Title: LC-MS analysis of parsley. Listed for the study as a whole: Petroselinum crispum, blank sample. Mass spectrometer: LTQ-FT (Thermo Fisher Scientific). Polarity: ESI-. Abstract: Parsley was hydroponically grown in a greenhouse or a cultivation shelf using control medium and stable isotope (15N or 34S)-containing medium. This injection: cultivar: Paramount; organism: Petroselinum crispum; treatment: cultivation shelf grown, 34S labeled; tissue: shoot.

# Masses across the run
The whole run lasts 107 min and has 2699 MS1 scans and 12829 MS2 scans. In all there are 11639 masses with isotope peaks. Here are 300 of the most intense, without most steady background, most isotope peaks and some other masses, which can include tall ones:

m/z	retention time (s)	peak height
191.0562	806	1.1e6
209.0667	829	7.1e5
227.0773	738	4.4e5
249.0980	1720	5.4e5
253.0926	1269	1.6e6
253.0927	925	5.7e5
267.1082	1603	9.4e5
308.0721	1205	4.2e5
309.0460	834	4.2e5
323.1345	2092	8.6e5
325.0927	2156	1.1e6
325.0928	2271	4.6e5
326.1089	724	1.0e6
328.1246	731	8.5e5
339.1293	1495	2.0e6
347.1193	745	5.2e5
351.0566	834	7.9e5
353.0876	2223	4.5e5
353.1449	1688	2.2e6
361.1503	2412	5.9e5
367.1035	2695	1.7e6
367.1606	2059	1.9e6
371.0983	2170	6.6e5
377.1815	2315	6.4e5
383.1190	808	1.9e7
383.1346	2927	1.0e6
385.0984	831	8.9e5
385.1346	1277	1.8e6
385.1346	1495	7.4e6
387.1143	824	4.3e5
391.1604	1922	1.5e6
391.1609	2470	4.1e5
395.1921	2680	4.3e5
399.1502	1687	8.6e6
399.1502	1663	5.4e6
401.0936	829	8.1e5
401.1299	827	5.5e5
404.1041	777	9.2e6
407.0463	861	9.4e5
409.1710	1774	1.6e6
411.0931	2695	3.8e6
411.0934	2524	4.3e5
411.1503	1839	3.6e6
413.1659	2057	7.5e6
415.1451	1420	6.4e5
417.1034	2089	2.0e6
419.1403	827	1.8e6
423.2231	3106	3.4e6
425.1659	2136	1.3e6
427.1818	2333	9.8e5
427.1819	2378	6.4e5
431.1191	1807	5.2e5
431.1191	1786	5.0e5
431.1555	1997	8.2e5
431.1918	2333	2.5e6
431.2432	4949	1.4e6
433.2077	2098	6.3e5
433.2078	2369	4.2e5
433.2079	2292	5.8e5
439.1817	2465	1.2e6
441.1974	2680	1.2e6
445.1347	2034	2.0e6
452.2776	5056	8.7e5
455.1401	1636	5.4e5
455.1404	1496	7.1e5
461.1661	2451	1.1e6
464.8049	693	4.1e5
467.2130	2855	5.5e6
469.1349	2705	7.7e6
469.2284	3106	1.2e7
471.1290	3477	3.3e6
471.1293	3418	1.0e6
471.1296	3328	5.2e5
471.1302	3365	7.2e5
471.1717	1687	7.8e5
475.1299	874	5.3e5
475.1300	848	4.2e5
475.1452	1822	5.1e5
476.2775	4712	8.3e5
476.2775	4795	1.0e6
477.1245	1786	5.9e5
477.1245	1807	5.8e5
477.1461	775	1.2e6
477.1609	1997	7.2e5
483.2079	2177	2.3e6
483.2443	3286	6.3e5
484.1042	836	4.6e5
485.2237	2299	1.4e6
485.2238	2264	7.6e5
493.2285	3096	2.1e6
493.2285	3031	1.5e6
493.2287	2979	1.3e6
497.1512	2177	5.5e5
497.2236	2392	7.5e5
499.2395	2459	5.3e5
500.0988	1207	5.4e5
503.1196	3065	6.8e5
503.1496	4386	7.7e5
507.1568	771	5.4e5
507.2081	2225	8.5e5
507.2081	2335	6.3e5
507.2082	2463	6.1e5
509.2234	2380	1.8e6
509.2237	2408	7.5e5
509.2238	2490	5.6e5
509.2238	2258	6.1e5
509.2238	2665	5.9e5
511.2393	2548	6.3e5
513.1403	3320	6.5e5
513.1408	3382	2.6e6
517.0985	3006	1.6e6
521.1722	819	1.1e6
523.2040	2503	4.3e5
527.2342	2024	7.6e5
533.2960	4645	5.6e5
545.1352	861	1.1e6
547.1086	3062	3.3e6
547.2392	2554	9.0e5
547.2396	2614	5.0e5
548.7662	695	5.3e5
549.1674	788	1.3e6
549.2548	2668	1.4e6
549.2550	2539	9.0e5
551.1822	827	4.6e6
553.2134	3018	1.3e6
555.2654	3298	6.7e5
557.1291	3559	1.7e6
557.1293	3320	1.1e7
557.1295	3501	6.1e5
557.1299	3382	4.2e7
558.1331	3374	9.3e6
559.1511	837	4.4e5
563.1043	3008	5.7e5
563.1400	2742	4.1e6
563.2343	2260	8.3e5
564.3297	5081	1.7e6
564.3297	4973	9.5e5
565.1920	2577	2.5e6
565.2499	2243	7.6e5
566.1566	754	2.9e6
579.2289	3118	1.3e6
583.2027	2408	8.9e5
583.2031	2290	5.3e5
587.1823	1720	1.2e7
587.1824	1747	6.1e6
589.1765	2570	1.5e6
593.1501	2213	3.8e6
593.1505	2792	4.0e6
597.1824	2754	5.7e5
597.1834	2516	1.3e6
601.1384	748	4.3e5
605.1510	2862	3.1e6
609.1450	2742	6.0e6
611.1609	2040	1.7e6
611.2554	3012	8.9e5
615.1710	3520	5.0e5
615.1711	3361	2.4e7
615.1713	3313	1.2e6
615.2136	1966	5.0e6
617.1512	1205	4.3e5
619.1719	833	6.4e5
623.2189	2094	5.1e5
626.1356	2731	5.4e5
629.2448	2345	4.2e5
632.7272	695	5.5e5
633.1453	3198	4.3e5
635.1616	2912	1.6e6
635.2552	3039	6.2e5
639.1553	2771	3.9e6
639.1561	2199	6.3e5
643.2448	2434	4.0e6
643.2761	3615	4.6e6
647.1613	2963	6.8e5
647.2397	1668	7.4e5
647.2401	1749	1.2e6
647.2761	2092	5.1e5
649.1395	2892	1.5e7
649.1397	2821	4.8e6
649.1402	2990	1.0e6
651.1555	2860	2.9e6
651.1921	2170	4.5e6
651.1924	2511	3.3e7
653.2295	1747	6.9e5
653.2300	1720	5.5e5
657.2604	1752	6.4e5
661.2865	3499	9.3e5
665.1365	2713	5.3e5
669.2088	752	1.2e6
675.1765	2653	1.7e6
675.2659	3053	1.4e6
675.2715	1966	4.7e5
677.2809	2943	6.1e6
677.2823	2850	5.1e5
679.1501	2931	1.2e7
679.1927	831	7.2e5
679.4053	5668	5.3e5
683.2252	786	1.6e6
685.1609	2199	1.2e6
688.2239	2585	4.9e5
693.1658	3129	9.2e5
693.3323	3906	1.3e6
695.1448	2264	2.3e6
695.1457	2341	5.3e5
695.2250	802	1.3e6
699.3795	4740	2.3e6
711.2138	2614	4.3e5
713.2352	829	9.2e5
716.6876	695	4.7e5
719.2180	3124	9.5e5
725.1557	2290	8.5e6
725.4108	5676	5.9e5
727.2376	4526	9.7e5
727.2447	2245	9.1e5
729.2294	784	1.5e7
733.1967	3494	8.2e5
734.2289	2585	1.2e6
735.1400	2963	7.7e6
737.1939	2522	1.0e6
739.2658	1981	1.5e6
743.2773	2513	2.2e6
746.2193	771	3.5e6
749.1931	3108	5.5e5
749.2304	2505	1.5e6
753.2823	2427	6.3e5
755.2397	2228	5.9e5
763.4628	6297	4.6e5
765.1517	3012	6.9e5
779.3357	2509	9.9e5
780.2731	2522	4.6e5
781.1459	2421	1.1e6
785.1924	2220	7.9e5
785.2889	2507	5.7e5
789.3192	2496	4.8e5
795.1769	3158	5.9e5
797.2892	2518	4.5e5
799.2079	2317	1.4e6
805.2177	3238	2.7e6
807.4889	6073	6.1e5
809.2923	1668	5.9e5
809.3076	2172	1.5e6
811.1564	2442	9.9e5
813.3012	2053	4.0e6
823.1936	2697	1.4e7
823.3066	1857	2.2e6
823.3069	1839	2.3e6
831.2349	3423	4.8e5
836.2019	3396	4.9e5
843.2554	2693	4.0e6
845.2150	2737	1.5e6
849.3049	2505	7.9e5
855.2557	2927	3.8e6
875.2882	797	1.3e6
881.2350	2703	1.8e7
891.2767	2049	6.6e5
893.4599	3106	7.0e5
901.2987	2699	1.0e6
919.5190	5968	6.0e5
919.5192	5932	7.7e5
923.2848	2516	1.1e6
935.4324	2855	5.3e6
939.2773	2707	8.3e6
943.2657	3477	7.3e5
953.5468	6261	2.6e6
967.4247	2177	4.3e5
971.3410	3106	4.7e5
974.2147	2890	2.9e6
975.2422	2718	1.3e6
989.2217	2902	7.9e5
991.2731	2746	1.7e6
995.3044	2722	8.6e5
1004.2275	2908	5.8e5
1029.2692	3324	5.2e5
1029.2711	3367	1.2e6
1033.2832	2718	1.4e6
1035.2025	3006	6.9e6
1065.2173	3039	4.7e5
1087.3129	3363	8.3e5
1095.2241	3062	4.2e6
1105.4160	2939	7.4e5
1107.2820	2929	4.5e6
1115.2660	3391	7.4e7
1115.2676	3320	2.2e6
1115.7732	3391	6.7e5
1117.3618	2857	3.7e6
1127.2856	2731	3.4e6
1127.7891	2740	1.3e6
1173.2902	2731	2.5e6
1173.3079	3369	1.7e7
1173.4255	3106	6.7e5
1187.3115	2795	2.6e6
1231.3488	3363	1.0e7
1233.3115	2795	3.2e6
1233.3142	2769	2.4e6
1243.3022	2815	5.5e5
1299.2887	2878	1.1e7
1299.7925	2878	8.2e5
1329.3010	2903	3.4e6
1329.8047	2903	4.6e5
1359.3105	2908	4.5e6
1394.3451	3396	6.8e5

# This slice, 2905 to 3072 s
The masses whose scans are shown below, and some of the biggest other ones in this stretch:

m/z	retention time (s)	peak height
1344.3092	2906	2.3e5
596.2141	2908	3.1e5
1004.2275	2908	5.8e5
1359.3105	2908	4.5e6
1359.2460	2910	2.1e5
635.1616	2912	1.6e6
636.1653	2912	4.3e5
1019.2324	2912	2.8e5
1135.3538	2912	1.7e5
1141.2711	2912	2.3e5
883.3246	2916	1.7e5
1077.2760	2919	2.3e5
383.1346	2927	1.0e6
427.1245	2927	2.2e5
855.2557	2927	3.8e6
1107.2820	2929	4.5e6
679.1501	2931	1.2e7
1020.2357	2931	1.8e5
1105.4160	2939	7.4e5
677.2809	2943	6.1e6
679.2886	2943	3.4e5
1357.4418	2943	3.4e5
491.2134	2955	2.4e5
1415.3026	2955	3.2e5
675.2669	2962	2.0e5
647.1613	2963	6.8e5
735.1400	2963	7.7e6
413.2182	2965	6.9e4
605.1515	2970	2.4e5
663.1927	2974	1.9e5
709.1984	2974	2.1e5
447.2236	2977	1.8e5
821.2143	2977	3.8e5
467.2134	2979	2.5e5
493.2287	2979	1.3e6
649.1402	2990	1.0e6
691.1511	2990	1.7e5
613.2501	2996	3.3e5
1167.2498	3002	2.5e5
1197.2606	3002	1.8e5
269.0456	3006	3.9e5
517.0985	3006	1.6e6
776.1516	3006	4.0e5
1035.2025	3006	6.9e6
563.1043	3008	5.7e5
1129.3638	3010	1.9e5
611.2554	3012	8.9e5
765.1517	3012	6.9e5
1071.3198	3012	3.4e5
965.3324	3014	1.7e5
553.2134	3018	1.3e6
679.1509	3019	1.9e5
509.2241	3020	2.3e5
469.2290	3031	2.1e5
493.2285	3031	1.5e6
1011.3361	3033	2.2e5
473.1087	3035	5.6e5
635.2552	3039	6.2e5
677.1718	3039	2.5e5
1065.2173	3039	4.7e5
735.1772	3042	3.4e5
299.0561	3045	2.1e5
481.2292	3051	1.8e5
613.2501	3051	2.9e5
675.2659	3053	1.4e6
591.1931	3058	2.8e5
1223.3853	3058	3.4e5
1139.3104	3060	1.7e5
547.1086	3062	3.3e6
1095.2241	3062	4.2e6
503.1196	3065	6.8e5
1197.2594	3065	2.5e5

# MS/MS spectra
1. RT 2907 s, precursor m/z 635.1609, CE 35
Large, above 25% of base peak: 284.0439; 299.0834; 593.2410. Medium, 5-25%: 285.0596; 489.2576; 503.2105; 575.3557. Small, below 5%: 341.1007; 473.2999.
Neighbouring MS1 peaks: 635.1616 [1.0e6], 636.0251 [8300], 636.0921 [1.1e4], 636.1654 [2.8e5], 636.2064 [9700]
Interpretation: Tentative composition C29H31O16-. This scan alone may not settle the call. Some main peaks are unassigned, so the spectrum may be mixed.

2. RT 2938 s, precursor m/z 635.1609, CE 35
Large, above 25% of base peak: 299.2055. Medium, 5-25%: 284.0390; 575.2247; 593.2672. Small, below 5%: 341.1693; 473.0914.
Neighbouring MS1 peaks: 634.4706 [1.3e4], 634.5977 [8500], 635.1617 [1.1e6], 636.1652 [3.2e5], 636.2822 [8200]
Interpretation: Tentative composition C29H31O16-. This scan alone may not settle the call. Some main peaks are unassigned, so the spectrum may be mixed.

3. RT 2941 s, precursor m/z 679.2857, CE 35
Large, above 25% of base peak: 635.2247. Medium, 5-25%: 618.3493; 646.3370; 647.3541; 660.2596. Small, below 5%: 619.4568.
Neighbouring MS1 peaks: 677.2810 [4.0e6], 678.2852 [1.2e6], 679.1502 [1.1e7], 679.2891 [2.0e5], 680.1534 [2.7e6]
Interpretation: Candidate ion formulas, none certain: C36H43N2O11- 0.08. The spectrum may be mixed.

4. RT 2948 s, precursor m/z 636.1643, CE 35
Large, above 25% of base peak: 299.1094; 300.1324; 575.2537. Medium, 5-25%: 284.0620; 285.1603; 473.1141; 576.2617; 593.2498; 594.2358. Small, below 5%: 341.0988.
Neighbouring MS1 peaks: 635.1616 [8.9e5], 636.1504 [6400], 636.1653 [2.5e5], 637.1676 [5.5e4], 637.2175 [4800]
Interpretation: Tentative composition C29H31O16-. What was isolated is the M+1 isotope of that ion.

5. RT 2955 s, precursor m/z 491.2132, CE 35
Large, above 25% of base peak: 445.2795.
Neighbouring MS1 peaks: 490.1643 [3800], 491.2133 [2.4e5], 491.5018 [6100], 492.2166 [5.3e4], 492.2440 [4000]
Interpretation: Tentative composition C22H35O12-. This scan alone may not settle the call. Some main peaks are unassigned, so the spectrum may be mixed.

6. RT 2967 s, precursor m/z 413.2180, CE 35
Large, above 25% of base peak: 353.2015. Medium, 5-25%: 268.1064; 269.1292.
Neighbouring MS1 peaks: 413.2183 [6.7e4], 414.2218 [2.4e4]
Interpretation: Tentative composition C21H33O8-. Some main peaks are unassigned, so the spectrum may be mixed.

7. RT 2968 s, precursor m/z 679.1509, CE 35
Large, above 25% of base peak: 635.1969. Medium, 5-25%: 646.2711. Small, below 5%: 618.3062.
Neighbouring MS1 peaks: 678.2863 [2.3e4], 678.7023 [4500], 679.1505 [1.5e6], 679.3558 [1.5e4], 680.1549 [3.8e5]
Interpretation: The ion is C30H31O18-. This scan alone may not settle the call. Some main peaks are unassigned, so the spectrum may be mixed.

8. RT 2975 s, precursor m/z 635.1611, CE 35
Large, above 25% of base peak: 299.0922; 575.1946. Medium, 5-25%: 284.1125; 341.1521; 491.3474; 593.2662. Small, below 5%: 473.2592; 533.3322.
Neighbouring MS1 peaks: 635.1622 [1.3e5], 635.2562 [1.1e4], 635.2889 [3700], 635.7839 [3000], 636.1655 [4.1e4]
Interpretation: Tentative composition C29H31O16-. Confidence 0.82.
Peak assignments:
  299.0922: C17H15O5-

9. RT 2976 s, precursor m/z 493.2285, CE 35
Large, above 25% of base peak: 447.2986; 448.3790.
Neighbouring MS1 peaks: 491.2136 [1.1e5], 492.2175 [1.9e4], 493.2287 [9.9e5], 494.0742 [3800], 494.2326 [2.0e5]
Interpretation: Tentative composition C22H37O12-. This ion alone may not settle the call. Some main peaks are unassigned, so the spectrum may be mixed.

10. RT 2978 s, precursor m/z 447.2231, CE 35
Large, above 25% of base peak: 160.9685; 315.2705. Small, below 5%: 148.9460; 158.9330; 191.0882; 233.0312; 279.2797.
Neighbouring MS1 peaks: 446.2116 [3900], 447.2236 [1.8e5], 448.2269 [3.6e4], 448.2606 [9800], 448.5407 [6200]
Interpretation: Tentative composition C21H35O10-. This scan alone may not settle the call. Some main peaks are unassigned, so the spectrum may be mixed.

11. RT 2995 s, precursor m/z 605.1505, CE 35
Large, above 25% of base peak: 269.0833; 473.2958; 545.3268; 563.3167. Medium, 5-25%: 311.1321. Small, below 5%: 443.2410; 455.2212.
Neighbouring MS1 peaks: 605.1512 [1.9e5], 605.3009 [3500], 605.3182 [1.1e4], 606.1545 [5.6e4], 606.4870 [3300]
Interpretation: The ion is C28H29O15-. This scan alone may not settle the call. Some main peaks are unassigned, so the spectrum may be mixed.

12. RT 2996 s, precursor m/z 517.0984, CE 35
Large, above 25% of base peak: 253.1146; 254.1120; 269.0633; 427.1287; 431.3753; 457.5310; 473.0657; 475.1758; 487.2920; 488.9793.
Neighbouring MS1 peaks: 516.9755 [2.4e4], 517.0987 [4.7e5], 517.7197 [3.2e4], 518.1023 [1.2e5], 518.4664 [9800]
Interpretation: Tentative composition C24H21O13-. This ion alone may not settle the call. Some main peaks are unassigned, so the spectrum may be mixed.

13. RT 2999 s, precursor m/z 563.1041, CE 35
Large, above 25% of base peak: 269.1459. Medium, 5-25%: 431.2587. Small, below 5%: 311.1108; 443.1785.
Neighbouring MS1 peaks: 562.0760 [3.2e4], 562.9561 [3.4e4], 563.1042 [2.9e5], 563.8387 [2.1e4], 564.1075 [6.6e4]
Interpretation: Tentative composition C25H23O15-. This scan alone may not settle the call. Some main peaks are unassigned, so the spectrum may be mixed.

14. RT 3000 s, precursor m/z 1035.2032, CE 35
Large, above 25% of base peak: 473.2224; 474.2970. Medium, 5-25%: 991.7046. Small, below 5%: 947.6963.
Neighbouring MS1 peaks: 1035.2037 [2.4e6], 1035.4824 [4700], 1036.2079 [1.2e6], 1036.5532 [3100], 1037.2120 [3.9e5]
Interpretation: Tentative composition C48H43O26-.

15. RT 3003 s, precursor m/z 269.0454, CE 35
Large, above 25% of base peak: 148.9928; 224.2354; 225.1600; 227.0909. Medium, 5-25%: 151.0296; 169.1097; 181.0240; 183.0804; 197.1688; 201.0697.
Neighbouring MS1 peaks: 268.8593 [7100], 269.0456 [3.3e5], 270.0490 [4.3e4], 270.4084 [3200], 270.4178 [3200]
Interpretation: Tentative composition C15H9O5-. Some main peaks are unassigned, so the spectrum may be mixed.

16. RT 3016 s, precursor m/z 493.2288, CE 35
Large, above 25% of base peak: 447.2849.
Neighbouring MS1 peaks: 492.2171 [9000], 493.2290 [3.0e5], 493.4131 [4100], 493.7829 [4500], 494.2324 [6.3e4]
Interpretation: Tentative composition C22H37O12-. This scan alone may not settle the call. Some main peaks are unassigned, so the spectrum may be mixed.

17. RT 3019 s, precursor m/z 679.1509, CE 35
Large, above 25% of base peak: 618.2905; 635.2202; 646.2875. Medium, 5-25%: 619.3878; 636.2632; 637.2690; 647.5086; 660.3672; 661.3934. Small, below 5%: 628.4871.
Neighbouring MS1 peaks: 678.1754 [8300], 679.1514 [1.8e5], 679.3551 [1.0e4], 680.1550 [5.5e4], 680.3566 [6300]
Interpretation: Tentative composition C30H31O18-. Some main peaks are unassigned, so the spectrum may be mixed.

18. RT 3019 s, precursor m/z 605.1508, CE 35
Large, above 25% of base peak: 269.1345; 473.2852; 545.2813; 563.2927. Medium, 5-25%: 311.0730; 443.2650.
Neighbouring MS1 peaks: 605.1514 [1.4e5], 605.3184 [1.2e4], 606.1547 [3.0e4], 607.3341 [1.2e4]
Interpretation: The ion is C28H29O15-. This scan alone may not settle the call. Some main peaks are unassigned, so the spectrum may be mixed.

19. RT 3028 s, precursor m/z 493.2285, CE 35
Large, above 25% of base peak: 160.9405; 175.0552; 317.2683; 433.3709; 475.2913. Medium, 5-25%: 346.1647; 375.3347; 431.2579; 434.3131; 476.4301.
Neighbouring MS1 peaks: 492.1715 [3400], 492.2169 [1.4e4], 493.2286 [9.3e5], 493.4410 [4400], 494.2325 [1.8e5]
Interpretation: Tentative composition C22H37O12-. This scan alone may not settle the call. Some main peaks are unassigned, so the spectrum may be mixed.

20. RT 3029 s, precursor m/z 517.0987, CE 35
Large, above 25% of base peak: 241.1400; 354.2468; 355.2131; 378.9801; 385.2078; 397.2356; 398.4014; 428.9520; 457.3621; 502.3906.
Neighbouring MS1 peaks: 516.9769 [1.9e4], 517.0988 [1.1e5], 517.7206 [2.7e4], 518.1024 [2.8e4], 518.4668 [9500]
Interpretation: Tentative composition C24H21O13-. Some main peaks are unassigned, so the spectrum may be mixed.

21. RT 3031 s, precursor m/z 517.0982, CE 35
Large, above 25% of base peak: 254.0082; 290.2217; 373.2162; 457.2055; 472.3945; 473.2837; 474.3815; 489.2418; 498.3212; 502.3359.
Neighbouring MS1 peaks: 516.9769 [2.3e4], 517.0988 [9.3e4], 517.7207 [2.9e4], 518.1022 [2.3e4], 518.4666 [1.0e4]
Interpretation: Tentative composition C24H21O13-. Some main peaks are unassigned, so the spectrum may be mixed.

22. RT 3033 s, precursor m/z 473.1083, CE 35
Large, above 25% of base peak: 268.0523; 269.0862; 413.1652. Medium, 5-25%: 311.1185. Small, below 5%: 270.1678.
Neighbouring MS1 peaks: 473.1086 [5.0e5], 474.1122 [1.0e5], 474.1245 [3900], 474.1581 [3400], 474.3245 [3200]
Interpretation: The ion is C23H21O11-. This scan alone may not settle the call.

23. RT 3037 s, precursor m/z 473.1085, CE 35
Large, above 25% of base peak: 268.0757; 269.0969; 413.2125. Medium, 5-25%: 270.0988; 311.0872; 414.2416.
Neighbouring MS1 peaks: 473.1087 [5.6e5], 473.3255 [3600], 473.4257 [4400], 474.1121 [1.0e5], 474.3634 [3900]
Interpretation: Likely formula C23H22O11 ([M-H]-, ion C23H21O11-). This scan alone may not settle the call. Confidence 0.92.
Peak assignments:
  269.0969: C20H13O-

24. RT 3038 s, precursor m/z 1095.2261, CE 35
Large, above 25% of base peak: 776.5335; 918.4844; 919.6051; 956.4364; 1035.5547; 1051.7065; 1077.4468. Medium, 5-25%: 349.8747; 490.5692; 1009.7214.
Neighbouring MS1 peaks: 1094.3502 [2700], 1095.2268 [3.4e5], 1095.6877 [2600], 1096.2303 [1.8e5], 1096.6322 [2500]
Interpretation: Tentative composition C50H47O28-. This ion alone may not settle the call. Some main peaks are unassigned, so the spectrum may be mixed.

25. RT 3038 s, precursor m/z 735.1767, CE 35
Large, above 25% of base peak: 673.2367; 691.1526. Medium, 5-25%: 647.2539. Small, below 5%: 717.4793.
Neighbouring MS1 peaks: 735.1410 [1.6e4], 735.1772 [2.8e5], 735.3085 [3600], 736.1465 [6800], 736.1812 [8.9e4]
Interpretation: Candidate ion formulas, none certain: C33H35O19- 0.57. The first would be C33H36O19 as [M-H]-.

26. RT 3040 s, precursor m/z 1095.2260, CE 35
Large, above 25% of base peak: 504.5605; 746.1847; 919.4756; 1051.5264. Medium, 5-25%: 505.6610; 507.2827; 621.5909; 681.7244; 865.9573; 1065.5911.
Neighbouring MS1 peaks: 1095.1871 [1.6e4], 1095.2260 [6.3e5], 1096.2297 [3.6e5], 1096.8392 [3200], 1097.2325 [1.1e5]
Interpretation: Tentative composition C50H47O28-. This ion alone may not settle the call. Some main peaks are unassigned, so the spectrum may be mixed.

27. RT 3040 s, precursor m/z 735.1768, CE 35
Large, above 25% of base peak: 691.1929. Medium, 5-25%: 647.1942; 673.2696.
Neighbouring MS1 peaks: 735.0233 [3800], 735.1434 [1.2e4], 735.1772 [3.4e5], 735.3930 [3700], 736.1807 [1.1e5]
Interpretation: Candidate ion formulas, none certain: C37H37O12P2- 0.28; C26H40O22P- 0.26.

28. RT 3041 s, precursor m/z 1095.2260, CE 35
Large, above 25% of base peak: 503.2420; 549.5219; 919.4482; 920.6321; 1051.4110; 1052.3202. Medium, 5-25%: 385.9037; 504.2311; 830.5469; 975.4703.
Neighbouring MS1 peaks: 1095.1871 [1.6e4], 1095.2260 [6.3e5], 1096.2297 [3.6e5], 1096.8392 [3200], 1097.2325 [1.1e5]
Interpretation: Tentative composition C50H47O28-. Some main peaks are unassigned, so the spectrum may be mixed.

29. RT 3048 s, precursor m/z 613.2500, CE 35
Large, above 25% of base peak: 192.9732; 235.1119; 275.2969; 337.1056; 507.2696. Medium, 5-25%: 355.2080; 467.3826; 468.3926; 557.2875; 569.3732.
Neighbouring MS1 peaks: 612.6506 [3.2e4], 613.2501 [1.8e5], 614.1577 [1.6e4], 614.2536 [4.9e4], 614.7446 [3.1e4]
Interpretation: Tentative composition C29H41O14-. This scan alone may not settle the call. Some main peaks are unassigned, so the spectrum may be mixed.

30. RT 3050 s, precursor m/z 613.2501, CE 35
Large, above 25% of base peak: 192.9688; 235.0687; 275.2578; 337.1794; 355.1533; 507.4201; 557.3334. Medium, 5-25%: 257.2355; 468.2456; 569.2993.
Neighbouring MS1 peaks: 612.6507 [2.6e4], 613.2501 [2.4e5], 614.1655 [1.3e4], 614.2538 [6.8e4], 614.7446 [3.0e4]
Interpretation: Tentative composition C29H41O14-. This scan alone may not settle the call. Some main peaks are unassigned, so the spectrum may be mixed.

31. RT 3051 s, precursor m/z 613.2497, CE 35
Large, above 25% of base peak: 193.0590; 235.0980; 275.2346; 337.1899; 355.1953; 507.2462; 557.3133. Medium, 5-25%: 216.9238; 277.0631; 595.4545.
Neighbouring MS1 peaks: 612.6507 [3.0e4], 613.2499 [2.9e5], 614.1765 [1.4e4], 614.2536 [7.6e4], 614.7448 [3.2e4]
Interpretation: Tentative composition C29H41O14-. This scan alone may not settle the call.

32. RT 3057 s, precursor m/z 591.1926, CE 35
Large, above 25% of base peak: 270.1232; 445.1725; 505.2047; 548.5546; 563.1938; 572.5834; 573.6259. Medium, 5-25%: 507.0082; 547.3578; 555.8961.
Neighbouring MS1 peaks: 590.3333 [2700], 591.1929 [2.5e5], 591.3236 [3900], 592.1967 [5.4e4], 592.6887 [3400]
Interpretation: Tentative composition C25H35O16-. Some main peaks are unassigned, so the spectrum may be mixed.

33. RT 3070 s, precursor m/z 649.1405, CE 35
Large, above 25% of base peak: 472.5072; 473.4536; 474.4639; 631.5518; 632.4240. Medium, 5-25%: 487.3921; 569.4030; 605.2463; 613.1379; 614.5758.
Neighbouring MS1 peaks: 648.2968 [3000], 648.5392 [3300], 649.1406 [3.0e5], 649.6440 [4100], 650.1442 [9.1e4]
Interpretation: Tentative composition C29H29O17-. Some main peaks are unassigned, so the spectrum may be mixed.

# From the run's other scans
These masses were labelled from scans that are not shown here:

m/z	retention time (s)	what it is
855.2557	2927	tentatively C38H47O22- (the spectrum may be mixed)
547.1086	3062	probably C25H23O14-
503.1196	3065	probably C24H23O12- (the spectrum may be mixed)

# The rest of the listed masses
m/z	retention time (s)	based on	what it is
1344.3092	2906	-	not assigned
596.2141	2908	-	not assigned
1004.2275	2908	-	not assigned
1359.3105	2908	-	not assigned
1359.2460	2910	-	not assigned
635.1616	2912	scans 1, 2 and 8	tentatively C29H31O16- (the spectrum may be mixed)
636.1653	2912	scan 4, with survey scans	probably an isotope peak of 635.1616
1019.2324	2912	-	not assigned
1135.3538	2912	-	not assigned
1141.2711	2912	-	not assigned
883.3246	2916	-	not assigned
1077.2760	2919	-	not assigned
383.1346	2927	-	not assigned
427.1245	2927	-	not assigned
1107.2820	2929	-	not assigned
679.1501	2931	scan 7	probably C30H31O18- (the spectrum may be mixed)
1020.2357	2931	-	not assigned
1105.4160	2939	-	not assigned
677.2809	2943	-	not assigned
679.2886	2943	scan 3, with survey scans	probably an isotope peak of 677.2809
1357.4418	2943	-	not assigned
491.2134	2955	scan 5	tentatively C22H35O12- (the spectrum may be mixed)
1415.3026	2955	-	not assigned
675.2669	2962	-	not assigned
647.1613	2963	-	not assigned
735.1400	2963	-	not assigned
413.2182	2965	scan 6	tentatively C21H33O8- (the spectrum may be mixed)
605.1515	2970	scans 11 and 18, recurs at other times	probably C28H29O15- (the spectrum may be mixed) (perhaps background, or a peak's tail)
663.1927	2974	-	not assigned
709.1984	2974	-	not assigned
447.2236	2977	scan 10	tentatively C21H35O10- (the spectrum may be mixed)
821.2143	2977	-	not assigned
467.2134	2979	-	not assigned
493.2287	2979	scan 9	tentatively C22H37O12- (the spectrum may be mixed)
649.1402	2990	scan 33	tentatively C29H29O17- (the spectrum may be mixed)
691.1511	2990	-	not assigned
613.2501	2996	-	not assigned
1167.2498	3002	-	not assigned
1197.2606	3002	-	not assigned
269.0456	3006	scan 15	tentatively C15H9O5- (the spectrum may be mixed)
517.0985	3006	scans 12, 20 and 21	tentatively C24H21O13- (the spectrum may be mixed)
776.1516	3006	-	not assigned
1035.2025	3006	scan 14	tentatively C48H43O26-
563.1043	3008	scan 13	tentatively C25H23O15- (the spectrum may be mixed)
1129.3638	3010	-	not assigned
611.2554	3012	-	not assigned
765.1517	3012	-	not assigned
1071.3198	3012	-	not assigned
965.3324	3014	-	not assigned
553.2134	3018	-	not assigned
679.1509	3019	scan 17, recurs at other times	tentatively C30H31O18- (the spectrum may be mixed) (perhaps background, or a peak's tail)
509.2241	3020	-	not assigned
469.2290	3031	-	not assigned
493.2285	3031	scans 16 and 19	tentatively C22H37O12- (the spectrum may be mixed)
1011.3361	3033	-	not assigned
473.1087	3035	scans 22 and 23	probably C23H22O11 [M-H]-
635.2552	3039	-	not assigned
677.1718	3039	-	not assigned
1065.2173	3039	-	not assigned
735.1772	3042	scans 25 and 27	not assigned
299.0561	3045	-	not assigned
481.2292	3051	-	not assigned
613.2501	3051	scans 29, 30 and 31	tentatively C29H41O14- (the spectrum may be mixed)
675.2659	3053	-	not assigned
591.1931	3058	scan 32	tentatively C25H35O16- (the spectrum may be mixed)
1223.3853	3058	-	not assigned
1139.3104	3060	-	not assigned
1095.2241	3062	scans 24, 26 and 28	tentatively C50H47O28- (the spectrum may be mixed)
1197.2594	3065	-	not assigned